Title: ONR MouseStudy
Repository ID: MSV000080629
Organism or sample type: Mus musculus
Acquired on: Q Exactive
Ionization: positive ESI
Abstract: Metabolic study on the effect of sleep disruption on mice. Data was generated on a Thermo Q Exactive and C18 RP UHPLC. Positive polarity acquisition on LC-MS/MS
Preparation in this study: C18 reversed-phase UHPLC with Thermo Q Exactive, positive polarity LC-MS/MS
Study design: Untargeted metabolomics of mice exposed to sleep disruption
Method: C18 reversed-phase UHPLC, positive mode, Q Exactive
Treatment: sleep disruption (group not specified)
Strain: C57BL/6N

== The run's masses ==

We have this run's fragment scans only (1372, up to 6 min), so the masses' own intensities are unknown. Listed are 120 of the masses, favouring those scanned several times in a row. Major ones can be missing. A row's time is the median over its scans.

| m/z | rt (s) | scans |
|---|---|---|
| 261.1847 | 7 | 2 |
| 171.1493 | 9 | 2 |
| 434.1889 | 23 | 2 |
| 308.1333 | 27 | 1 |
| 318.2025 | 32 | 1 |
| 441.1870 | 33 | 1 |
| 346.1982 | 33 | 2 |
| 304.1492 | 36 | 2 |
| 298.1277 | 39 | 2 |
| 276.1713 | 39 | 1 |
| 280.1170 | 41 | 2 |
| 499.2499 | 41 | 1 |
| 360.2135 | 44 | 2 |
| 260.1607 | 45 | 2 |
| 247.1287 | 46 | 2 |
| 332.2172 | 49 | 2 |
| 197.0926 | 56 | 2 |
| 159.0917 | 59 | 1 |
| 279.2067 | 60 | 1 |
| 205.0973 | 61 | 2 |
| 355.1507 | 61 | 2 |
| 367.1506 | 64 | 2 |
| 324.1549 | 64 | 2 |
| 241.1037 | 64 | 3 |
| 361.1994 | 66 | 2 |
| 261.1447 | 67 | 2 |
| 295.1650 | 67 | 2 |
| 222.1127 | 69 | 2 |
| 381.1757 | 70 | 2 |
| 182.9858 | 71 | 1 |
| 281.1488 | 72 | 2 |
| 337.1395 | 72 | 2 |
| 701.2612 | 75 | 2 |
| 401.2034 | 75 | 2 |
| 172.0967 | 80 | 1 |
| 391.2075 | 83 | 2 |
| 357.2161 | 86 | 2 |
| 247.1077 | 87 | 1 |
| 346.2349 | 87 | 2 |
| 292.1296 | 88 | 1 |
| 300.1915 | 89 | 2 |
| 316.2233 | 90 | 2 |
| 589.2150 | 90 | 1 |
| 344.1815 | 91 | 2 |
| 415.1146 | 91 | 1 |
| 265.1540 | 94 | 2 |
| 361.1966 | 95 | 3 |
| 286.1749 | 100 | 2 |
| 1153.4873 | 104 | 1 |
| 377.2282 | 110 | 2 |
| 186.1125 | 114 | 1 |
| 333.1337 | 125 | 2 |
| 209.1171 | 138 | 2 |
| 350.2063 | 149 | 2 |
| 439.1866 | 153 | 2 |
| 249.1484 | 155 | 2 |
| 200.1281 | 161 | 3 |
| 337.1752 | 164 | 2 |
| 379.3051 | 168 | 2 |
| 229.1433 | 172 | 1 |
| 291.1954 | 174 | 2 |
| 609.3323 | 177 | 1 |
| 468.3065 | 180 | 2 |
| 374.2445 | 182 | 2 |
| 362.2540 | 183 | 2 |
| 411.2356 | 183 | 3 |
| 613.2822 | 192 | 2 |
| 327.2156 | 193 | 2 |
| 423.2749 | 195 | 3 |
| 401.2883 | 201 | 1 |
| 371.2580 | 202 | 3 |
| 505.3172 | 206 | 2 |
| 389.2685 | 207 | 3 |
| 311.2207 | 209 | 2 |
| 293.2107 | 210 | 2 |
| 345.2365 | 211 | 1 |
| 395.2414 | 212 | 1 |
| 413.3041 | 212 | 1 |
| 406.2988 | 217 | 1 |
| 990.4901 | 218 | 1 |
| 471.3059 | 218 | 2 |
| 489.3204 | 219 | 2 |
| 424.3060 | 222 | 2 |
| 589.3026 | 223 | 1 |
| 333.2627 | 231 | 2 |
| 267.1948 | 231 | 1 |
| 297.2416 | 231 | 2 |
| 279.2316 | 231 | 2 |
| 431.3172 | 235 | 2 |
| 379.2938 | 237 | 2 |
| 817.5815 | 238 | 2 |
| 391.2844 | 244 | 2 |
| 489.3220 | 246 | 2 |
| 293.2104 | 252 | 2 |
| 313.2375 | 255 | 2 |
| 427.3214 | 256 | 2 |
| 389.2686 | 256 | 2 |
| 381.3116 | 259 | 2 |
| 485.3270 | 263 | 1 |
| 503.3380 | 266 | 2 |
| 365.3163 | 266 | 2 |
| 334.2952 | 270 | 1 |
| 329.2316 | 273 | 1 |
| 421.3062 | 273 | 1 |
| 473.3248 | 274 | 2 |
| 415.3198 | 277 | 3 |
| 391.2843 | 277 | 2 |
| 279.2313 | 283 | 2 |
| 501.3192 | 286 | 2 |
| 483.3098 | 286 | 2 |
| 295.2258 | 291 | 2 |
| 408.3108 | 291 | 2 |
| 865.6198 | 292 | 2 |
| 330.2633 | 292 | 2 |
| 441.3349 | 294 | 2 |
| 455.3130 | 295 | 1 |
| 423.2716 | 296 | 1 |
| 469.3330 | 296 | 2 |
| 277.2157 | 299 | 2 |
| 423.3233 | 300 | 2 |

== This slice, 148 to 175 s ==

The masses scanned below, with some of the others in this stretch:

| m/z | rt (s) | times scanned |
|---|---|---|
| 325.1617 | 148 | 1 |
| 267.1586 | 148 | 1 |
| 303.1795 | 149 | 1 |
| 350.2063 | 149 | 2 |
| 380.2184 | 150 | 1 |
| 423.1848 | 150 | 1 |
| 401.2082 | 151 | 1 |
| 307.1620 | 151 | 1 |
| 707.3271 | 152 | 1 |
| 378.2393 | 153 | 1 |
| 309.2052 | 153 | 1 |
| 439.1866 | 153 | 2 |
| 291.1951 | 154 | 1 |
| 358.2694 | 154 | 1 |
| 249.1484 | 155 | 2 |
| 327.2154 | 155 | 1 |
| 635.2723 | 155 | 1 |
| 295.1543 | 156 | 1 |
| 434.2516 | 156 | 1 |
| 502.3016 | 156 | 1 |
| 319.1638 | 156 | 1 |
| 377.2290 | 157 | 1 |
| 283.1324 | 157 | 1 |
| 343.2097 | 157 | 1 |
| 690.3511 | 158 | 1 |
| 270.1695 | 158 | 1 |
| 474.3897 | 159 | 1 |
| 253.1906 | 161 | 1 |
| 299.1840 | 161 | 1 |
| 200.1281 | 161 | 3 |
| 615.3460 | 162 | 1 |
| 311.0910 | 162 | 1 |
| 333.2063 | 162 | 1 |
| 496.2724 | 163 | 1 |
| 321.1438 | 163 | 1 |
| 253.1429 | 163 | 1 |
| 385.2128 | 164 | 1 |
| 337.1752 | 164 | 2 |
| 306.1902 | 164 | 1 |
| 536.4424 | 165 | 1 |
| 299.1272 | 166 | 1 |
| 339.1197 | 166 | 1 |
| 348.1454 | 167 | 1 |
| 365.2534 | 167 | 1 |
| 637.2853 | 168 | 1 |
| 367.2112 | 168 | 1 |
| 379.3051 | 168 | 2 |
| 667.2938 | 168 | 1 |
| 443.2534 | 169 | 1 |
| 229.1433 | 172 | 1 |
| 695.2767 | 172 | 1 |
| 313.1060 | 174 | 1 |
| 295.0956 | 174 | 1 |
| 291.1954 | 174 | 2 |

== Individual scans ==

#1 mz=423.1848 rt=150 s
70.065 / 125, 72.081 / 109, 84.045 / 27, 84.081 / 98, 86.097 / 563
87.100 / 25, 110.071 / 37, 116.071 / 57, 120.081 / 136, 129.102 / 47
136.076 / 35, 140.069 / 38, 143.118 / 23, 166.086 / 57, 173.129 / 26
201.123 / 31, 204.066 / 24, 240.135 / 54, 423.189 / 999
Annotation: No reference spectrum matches. No confident formula. Low-mass fragments fit 120.081 C8H10N+, 116.071 C5H10NO2+, 86.097 C5H12N+, 84.081 C5H10N+, 72.081 C4H10N+, 70.065 C4H8N+.

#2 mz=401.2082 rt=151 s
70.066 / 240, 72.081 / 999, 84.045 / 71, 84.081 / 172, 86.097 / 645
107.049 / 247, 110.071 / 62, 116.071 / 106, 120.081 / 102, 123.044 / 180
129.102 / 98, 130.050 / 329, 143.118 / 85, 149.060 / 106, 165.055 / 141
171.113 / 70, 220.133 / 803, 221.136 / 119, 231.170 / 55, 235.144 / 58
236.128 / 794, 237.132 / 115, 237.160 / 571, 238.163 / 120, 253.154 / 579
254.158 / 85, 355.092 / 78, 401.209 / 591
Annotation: Ion C22H29N2O5+, likely [M+H]+ of C22H28N2O5; structure open. This scan alone may not settle the call. Estimated probability 0.82.
Ranked candidates for C22H28N2O5 [M+H]+:
- O=C(CCc1ccc(O)cc1)NCCCCNC(=O)CCc1ccc(O)c(O)c1 (in silico): 0.18
- none of these: 0.82
Assigned peaks:
- 70.066: C4H8N+
- 72.081: C4H10N+
- 84.045: C4H6NO+
- 84.081: C5H10N+
- 86.097: C5H12N+
- 107.049: C7H7O+
- 116.071: C5H10NO2+
- 120.081: C8H10N+
- 123.044: C7H7O2+
- 129.102: C6H13N2O+
- 130.050: C5H8NO3+
- 143.118: C7H15N2O+
- 149.060: C9H9O2+
- 165.055: C9H9O3+
- 171.113: C8H15N2O2+
- 220.133: C13H18NO2+
- 231.170: C11H23N2O3+
- 235.144: C13H19N2O2+
- 236.128: C13H18NO3+
- 237.160: C13H21N2O2+
- 253.154: C13H21N2O3+
- 401.209: precursor

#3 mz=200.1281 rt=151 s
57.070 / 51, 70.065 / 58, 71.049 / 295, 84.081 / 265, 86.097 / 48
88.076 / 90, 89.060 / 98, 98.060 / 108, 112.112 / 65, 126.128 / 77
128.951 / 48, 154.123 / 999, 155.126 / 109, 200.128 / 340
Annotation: Ion formula C10H18NO3+; adduct and structure open. Estimated probability 1.00.
Ranked candidates for C10H17NO3 [M+H]+:
- CC(C)CC1=NC(C)(C(C)O)OC1=O: 0.16
- none of these: 0.84
Assigned peaks:
- 57.070: C4H9+
- 70.065: C4H8N+
- 71.049: C4H7O+
- 84.081: C5H10N+
- 86.097: C5H12N+
- 88.076: C4H10NO+
- 89.060: C4H9O2+
- 98.060: C5H8NO+
- 112.112: C7H14N+ (loss of C3H4O3)
- 126.128: C8H16N+ (loss of C2H2O3)
- 154.123: C9H16NO+ (loss of CH2O2)
- 200.128: precursor

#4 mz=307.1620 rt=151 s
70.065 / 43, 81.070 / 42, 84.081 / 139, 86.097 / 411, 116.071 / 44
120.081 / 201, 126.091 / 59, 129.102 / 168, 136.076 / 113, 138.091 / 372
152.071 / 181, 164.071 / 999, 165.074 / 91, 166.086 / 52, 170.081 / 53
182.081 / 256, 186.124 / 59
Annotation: Ion formula probably C16H23N2O4+. Estimated probability 0.72.
Assigned peaks:
- 70.065: C4H8N+
- 81.070: C6H9+
- 84.081: C5H10N+
- 86.097: C5H12N+
- 116.071: C5H10NO2+
- 120.081: C8H10N+
- 126.091: C7H12NO+
- 129.102: C6H13N2O+
- 136.076: C8H10NO+
- 138.091: C8H12NO+
- 152.071: C8H10NO2+
- 164.071: C9H10NO2+
- 166.086: C9H12NO2+
- 170.081: C8H12NO3+
- 182.081: C9H12NO3+

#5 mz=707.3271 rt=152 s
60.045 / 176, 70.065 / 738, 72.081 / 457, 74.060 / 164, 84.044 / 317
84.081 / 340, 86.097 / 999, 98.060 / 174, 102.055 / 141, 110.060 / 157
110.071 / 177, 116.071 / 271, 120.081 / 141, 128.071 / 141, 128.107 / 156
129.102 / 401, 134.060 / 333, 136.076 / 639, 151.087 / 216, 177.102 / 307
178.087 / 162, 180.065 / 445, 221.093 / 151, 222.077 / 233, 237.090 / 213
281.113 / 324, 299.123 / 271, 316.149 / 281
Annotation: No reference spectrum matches. No confident formula. Low-mass fragments fit 120.081 C8H10N+, 116.071 C5H10NO2+, 102.055 C4H8NO2+, 86.097 C5H12N+, 84.081 C5H10N+, 84.044 C4H6NO+, 74.060 C3H8NO+, 72.081 C4H10N+, 70.065 C4H8N+, 60.045 C2H6NO+.

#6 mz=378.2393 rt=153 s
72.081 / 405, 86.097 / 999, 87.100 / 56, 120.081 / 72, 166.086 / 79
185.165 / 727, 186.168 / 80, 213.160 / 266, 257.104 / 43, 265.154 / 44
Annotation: Ion C20H32N3O4+, likely [M+H]+ of C20H31N3O4; structure open. Estimated probability 0.99.
Ranked candidates for C20H31N3O4 [M+H]+:
- Ile-Val-Phe, CCC(C)C(N)C(=O)NC(C(=O)NC(Cc1ccccc1)C(=O)O)C(C)C: 0.44
- Leu-Val-Phe, CC(C)CC(N)C(=O)NC(C(=O)NC(Cc1ccccc1)C(=O)O)C(C)C: 0.04
- Val-Ile-Phe, CCC(C)C(NC(=O)C(N)C(C)C)C(=O)NC(Cc1ccccc1)C(=O)O: 0.03
- none of these: 0.49
Assigned peaks:
- 72.081: C4H10N+
- 86.097: C5H12N+
- 120.081: C8H10N+
- 166.086: C9H12NO2+
- 185.165: C10H21N2O+
- 213.160: C11H21N2O2+
- 265.154: C14H21N2O3+

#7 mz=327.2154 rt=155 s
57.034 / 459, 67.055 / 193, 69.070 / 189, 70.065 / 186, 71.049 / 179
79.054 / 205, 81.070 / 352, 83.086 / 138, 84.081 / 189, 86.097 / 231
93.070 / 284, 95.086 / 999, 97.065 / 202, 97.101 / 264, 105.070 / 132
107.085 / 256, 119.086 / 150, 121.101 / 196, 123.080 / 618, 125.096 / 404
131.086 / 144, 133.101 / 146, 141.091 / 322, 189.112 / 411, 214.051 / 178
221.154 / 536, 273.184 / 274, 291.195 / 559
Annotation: Formula only (level 4): ion C18H31O5+; adduct uncertain.
Assigned peaks:
- 57.034: C3H5O+
- 67.055: C5H7+
- 69.070: C5H9+
- 71.049: C4H7O+
- 79.054: C6H7+
- 81.070: C6H9+
- 83.086: C6H11+
- 93.070: C7H9+
- 95.086: C7H11+
- 97.065: C6H9O+
- 97.101: C7H13+
- 105.070: C8H9+
- 107.085: C8H11+
- 119.086: C9H11+
- 123.080: C8H11O+
- 125.096: C8H13O+
- 131.086: C10H11+
- 133.101: C10H13+
- 141.091: C8H13O2+
- 189.112: C9H17O4+
- 221.154: C14H21O2+
- 273.184: C18H25O2+ (loss of 3 H2O)
- 291.195: C18H27O3+ (loss of 2 H2O)

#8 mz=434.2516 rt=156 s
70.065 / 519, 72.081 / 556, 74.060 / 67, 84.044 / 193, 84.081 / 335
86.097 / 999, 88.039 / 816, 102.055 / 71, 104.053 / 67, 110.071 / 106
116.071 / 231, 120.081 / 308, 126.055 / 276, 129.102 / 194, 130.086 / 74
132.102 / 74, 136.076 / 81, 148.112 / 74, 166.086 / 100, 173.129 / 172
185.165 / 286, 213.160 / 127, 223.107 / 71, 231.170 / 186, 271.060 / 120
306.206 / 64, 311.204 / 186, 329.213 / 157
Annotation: Ion C19H36N3O8+, likely [M+H]+ of C19H35N3O8; structure open. This scan alone may not settle the call. Estimated probability 0.73.
Assigned peaks:
- 70.065: C4H8N+
- 72.081: C4H10N+
- 74.060: C3H8NO+
- 84.044: C4H6NO+
- 84.081: C5H10N+
- 86.097: C5H12N+
- 88.039: C3H6NO2+
- 102.055: C4H8NO2+
- 110.071: C5H8N3+
- 116.071: C5H10NO2+
- 120.081: C8H10N+
- 126.055: C6H8NO2+
- 129.102: C6H13N2O+
- 130.086: C6H12NO2+
- 132.102: C6H14NO2+
- 136.076: C8H10NO+
- 148.112: C10H14N+
- 166.086: C9H12NO2+
- 173.129: C8H17N2O2+
- 185.165: C10H21N2O+
- 213.160: C11H21N2O2+
- 223.107: C11H15N2O3+
- 231.170: C11H23N2O3+
- 306.206: C18H28NO3+

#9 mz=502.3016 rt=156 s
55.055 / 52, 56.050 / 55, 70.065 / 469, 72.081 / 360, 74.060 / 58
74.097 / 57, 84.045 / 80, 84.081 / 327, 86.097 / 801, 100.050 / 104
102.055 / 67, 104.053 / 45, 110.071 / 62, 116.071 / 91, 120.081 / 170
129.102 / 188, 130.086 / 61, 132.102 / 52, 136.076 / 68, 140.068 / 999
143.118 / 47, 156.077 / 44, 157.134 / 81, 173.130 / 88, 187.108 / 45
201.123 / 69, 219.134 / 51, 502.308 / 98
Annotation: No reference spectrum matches. No confident formula. Low-mass fragments fit 120.081 C8H10N+, 116.071 C5H10NO2+, 102.055 C4H8NO2+, 86.097 C5H12N+, 84.081 C5H10N+, 84.045 C4H6NO+, 74.097 C4H12N+, 74.060 C3H8NO+, 72.081 C4H10N+, 70.065 C4H8N+, 56.050 C3H6N+, 55.055 C4H7+.

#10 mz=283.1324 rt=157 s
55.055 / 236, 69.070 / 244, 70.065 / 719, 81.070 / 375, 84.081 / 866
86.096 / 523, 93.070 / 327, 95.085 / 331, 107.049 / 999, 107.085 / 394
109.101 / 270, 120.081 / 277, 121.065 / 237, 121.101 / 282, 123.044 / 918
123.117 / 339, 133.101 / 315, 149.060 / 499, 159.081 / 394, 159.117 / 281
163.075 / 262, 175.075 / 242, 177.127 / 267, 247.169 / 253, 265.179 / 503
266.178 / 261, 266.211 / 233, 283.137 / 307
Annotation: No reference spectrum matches. No confident formula. Low-mass fragments fit 159.117 C12H15+, 133.101 C10H13+, 120.081 C8H10N+, 109.101 C8H13+, 107.085 C8H11+, 95.085 C7H11+, 93.070 C7H9+, 86.096 C5H12N+, 84.081 C5H10N+, 81.070 C6H9+, 70.065 C4H8N+, 69.070 C5H9+, 55.055 C4H7+.

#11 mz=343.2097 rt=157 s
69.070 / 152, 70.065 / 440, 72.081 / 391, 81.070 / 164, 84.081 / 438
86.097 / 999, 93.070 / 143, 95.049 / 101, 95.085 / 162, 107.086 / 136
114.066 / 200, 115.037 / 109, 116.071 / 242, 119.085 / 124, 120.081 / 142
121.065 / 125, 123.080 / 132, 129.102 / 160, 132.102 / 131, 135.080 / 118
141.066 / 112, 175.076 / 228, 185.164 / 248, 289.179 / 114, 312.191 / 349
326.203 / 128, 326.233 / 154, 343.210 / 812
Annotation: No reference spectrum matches. No confident formula. Precursor loses 3 H2O to 289.179. Low-mass fragments fit 120.081 C8H10N+, 119.085 C9H11+, 116.071 C5H10NO2+, 107.086 C8H11+, 95.085 C7H11+, 93.070 C7H9+, 86.097 C5H12N+, 84.081 C5H10N+, 81.070 C6H9+, 72.081 C4H10N+, 70.065 C4H8N+, 69.070 C5H9+.

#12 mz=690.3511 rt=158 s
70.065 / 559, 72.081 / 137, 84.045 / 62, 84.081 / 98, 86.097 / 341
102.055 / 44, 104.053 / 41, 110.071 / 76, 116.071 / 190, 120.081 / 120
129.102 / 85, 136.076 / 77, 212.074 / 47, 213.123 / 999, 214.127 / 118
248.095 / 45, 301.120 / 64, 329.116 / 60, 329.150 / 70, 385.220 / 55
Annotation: Ion formula probably C29H52N7O10S+. The call may need more than this one scan. Estimated probability 0.60.
Assigned peaks:
- 70.065: C4H8N+
- 72.081: C4H10N+
- 84.045: C4H6NO+
- 84.081: C5H10N+
- 86.097: C5H12N+
- 102.055: C4H8NO2+
- 104.053: C4H10NS+
- 110.071: C5H8N3+
- 116.071: C5H10NO2+
- 120.081: C8H10N+
- 129.102: C6H13N2O+
- 136.076: C8H10NO+
- 213.123: C10H17N2O3+

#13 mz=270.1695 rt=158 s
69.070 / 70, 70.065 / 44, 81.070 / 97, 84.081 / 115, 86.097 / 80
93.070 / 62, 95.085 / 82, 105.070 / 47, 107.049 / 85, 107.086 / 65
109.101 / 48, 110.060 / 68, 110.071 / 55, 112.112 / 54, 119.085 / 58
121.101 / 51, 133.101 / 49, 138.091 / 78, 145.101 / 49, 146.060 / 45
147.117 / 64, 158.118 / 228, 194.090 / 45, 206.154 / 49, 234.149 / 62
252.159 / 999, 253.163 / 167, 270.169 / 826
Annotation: Ion formula C14H24NO4+; adduct and structure open. Estimated probability 0.99.
Assigned peaks:
- 69.070: C5H9+
- 70.065: C4H8N+
- 81.070: C6H9+
- 84.081: C5H10N+
- 86.097: C5H12N+
- 93.070: C7H9+
- 95.085: C7H11+
- 105.070: C8H9+
- 107.049: C7H7O+
- 107.086: C8H11+
- 109.101: C8H13+
- 110.060: C6H8NO+
- 112.112: C7H14N+
- 119.085: C9H11+
- 133.101: C10H13+
- 138.091: C8H12NO+
- 145.101: C11H13+
- 146.060: C9H8NO+
- 147.117: C11H15+
- 158.118: C8H16NO2+
- 206.154: C13H20NO+ (loss of CH2O2 + H2O)
- 234.149: C14H20NO2+ (loss of 2 H2O)
- 252.159: C14H22NO3+ (loss of H2O)
- 270.169: precursor

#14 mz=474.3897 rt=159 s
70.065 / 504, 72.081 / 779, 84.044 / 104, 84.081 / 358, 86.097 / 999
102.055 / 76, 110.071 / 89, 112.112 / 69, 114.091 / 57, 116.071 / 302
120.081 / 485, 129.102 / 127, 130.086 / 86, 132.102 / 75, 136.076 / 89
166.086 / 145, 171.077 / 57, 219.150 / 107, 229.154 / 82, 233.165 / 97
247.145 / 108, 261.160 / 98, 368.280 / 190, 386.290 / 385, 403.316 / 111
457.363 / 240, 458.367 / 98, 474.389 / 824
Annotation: Ion formula probably C25H52N3O5+. Estimated probability 0.70.
Assigned peaks:
- 70.065: C4H8N+
- 72.081: C4H10N+
- 84.044: C4H6NO+
- 84.081: C5H10N+
- 86.097: C5H12N+
- 102.055: C4H8NO2+
- 110.071: C5H8N3+
- 112.112: C7H14N+
- 114.091: C6H12NO+
- 116.071: C5H10NO2+
- 120.081: C8H10N+
- 129.102: C6H13N2O+
- 130.086: C6H12NO2+
- 132.102: C6H14NO2+
- 136.076: C8H10NO+
- 166.086: C9H12NO2+
- 171.077: C7H11N2O3+
- 219.150: C13H19N2O+
- 229.154: C11H21N2O3+
- 233.165: C14H21N2O+
- 247.145: C14H19N2O2+
- 386.290: C21H40NO5+ (loss of C4H12N2)
- 403.316: C21H43N2O5+ (loss of C4H9N)
- 457.363: C25H49N2O5+ (loss of NH3)
- 474.389: precursor

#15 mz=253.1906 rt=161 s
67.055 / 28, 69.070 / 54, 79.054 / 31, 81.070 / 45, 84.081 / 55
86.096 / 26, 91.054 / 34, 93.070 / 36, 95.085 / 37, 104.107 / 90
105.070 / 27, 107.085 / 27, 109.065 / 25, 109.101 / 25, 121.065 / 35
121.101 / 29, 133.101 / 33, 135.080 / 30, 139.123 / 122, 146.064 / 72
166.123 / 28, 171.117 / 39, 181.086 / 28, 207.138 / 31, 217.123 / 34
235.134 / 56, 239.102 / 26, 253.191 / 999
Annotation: Ion formula probably C14H25N2O2+. The call may need more than this one scan. Estimated probability 0.68.
Assigned peaks:
- 67.055: C5H7+
- 69.070: C5H9+
- 79.054: C6H7+
- 81.070: C6H9+
- 84.081: C5H10N+
- 86.096: C5H12N+
- 91.054: C7H7+
- 93.070: C7H9+
- 95.085: C7H11+
- 104.107: C5H14NO+
- 105.070: C8H9+
- 107.085: C8H11+
- 109.065: C7H9O+
- 109.101: C8H13+
- 121.065: C8H9O+
- 133.101: C10H13+
- 135.080: C9H11O+
- 139.123: C8H15N2+
- 166.123: C10H16NO+ (loss of C4H9NO)
- 171.117: C13H15+
- 207.138: C13H19O2+ (loss of CH6N2)
- 253.191: precursor

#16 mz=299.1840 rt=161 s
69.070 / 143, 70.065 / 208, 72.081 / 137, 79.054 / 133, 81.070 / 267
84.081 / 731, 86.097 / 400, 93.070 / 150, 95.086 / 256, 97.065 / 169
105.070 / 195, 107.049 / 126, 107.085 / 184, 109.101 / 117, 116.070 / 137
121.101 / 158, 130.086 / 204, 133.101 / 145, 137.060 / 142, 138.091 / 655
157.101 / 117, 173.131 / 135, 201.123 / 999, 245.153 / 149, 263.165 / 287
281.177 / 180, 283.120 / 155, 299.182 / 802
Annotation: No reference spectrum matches. No confident formula. Precursor loses 3 H2O to 245.153. Low-mass fragments fit 157.101 C12H13+, 133.101 C10H13+, 109.101 C8H13+, 107.085 C8H11+, 105.070 C8H9+, 95.086 C7H11+, 93.070 C7H9+, 86.097 C5H12N+, 84.081 C5H10N+, 81.070 C6H9+, 79.054 C6H7+, 72.081 C4H10N+, 70.065 C4H8N+, 69.070 C5H9+.

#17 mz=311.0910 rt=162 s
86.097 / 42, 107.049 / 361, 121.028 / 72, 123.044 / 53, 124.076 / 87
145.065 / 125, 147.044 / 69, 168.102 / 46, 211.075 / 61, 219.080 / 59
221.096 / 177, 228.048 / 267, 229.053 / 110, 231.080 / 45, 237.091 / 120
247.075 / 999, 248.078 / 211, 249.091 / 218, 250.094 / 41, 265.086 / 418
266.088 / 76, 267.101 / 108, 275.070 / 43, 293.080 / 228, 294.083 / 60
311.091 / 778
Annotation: Ion formula C18H15O5+; adduct and structure open. Estimated probability 0.99.
Assigned peaks:
- 107.049: C7H7O+
- 121.028: C7H5O2+
- 123.044: C7H7O2+
- 145.065: C10H9O+
- 147.044: C9H7O2+
- 211.075: C14H11O2+
- 219.080: C16H11O+ (loss of C2H4O4)
- 221.096: C16H13O+ (loss of C2H2O4)
- 231.080: C17H11O+ (loss of CH4O4)
- 237.091: C16H13O2+ (loss of C2H2O3)
- 247.075: C17H11O2+ (loss of CH2O2 + H2O)
- 249.091: C17H13O2+ (loss of CH2O3)
- 265.086: C17H13O3+ (loss of CH2O2)
- 267.101: C17H15O3+ (loss of CO2)
- 275.070: C18H11O3+ (loss of 2 H2O)
- 293.080: C18H13O4+ (loss of H2O)
- 311.091: precursor

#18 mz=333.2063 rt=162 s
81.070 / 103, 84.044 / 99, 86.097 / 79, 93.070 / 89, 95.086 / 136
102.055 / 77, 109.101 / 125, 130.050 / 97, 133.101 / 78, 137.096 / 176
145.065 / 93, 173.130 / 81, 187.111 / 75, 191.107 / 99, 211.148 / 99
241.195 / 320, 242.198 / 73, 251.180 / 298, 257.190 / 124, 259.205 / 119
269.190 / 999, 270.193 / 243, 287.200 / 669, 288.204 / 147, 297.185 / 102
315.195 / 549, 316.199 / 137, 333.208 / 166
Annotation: Ion C20H29O4+, likely [M+H]+ of C20H28O4; structure open. Estimated probability 0.89.
Assigned peaks:
- 81.070: C6H9+
- 93.070: C7H9+
- 95.086: C7H11+
- 109.101: C8H13+
- 133.101: C10H13+
- 137.096: C9H13O+
- 145.065: C10H9O+
- 187.111: C13H15O+
- 191.107: C12H15O2+
- 211.148: C16H19+
- 241.195: C18H25+ (loss of C2H4O4)
- 251.180: C19H23+
- 257.190: C18H25O+ (loss of C2H4O3)
- 259.205: C18H27O+ (loss of C2H2O3)
- 269.190: C19H25O+ (loss of CH2O2 + H2O)
- 287.200: C19H27O2+ (loss of CH2O2)
- 297.185: C20H25O2+ (loss of 2 H2O)
- 315.195: C20H27O3+ (loss of H2O)
- 333.208: precursor

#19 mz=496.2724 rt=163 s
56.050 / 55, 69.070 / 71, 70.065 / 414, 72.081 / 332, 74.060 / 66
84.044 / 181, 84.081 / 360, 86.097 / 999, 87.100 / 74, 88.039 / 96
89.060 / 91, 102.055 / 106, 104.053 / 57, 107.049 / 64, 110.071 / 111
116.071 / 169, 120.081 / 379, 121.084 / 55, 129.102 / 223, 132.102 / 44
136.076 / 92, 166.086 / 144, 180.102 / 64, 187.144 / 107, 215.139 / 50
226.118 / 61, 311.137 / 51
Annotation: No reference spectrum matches. No confident formula. Low-mass fragments fit 120.081 C8H10N+, 116.071 C5H10NO2+, 102.055 C4H8NO2+, 89.060 C4H9O2+, 88.039 C3H6NO2+, 86.097 C5H12N+, 84.081 C5H10N+, 84.044 C4H6NO+, 74.060 C3H8NO+, 72.081 C4H10N+, 70.065 C4H8N+, 69.070 C5H9+, 56.050 C3H6N+.

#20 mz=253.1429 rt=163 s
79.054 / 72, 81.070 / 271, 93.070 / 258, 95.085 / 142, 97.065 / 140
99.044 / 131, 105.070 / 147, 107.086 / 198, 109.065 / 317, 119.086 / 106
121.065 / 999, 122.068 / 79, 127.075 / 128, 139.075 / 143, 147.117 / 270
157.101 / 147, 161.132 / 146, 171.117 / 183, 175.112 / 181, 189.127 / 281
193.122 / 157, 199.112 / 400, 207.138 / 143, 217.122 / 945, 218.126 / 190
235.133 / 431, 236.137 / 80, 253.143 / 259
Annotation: Ion formula C14H21O4+; adduct and structure open. Estimated probability 1.00.
Assigned peaks:
- 79.054: C6H7+
- 81.070: C6H9+
- 93.070: C7H9+
- 95.085: C7H11+
- 97.065: C6H9O+
- 99.044: C5H7O2+
- 105.070: C8H9+
- 107.086: C8H11+
- 109.065: C7H9O+
- 119.086: C9H11+
- 121.065: C8H9O+
- 127.075: C7H11O2+
- 139.075: C8H11O2+
- 147.117: C11H15+
- 157.101: C12H13+
- 161.132: C12H17+ (loss of C2H4O4)
- 171.117: C13H15+
- 175.112: C12H15O+ (loss of C2H6O3)
- 189.127: C13H17O+ (loss of CH2O2 + H2O)
- 193.122: C12H17O2+ (loss of C2H4O2)
- 199.112: C14H15O+ (loss of 3 H2O)
- 207.138: C13H19O2+ (loss of CH2O2)
- 217.122: C14H17O2+ (loss of 2 H2O)
- 235.133: C14H19O3+ (loss of H2O)
- 253.143: precursor

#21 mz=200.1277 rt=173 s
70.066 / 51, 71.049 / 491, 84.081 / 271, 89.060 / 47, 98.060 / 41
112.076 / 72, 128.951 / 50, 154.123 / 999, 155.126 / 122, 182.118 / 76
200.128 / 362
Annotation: Ion formula C10H18NO3+; adduct and structure open. Estimated probability 1.00.
Ranked candidates for C10H17NO3 [M+H]+:
- CC(C)CC1=NC(C)(C(C)O)OC1=O: 0.15
- none of these: 0.85
Assigned peaks:
- 70.066: C4H8N+
- 71.049: C4H7O+
- 84.081: C5H10N+
- 89.060: C4H9O2+
- 98.060: C5H8NO+
- 112.076: C6H10NO+ (loss of C4H8O2)
- 154.123: C9H16NO+ (loss of CH2O2)
- 182.118: C10H16NO2+ (loss of H2O)
- 200.128: precursor

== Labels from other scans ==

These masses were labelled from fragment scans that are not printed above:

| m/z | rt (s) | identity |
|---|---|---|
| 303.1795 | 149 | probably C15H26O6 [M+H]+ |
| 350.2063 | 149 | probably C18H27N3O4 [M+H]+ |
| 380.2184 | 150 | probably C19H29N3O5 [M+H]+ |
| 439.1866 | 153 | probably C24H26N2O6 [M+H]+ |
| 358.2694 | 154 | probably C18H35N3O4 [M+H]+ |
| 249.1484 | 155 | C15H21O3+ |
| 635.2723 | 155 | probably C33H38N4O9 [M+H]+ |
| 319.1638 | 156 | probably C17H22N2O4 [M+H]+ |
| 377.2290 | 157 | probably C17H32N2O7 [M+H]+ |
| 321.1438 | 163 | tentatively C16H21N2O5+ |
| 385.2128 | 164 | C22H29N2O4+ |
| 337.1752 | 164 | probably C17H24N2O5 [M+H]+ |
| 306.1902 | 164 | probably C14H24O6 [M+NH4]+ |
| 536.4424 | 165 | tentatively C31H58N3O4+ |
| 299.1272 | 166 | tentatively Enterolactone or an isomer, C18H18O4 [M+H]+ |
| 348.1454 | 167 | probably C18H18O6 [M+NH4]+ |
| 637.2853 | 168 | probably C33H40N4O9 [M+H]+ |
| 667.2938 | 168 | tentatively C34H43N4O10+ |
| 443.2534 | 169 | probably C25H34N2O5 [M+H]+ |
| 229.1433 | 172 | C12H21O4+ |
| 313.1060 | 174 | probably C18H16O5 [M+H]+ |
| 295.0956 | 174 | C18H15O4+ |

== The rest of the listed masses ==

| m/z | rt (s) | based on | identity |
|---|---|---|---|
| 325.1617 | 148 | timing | probably [M+Na]+ of the molecule that gives 303.1795 (C15H26O6) |
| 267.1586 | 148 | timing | probably [M+H-2H2O]+ of the molecule that gives 303.1795 (C15H26O6) |
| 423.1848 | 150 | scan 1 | unknown |
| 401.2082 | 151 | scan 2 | probably C22H28N2O5 [M+H]+ |
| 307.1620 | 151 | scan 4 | tentatively C16H23N2O4+ |
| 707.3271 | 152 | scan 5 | unknown |
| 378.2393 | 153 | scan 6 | probably C20H31N3O4 [M+H]+ |
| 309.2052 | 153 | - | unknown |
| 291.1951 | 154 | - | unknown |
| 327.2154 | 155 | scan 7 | C18H31O5+ |
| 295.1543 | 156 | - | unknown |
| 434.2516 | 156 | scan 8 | probably C19H35N3O8 [M+H]+ |
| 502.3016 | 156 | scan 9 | unknown |
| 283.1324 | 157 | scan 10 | unknown |
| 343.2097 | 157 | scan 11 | unknown |
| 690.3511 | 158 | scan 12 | tentatively C29H52N7O10S+ |
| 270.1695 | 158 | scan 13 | C14H24NO4+ |
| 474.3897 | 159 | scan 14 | tentatively C25H52N3O5+ |
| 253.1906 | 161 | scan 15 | tentatively C14H25N2O2+ |
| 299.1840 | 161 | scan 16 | unknown |
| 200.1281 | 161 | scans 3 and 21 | C10H18NO3+ |
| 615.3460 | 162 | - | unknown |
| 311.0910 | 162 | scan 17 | C18H15O5+ |
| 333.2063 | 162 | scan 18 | probably C20H28O4 [M+H]+ |
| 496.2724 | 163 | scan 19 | unknown |
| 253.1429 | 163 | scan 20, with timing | probably [M+H-2H2O]+ of the molecule that gives 306.1902 (C14H24O6) |
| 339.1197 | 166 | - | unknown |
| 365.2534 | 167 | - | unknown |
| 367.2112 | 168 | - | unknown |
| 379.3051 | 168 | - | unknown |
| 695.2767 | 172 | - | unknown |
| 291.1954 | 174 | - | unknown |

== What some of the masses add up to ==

- At 149 s, 3 masses probably come from one molecule, C15H26O6: 303.1795 [M+H]+, 325.1617 [M+Na]+ and 267.1586 [M+H-2H2O]+.
- At 164 s, 2 masses probably come from one molecule, C14H24O6: 306.1902 [M+NH4]+ and 253.1429 [M+H-2H2O]+.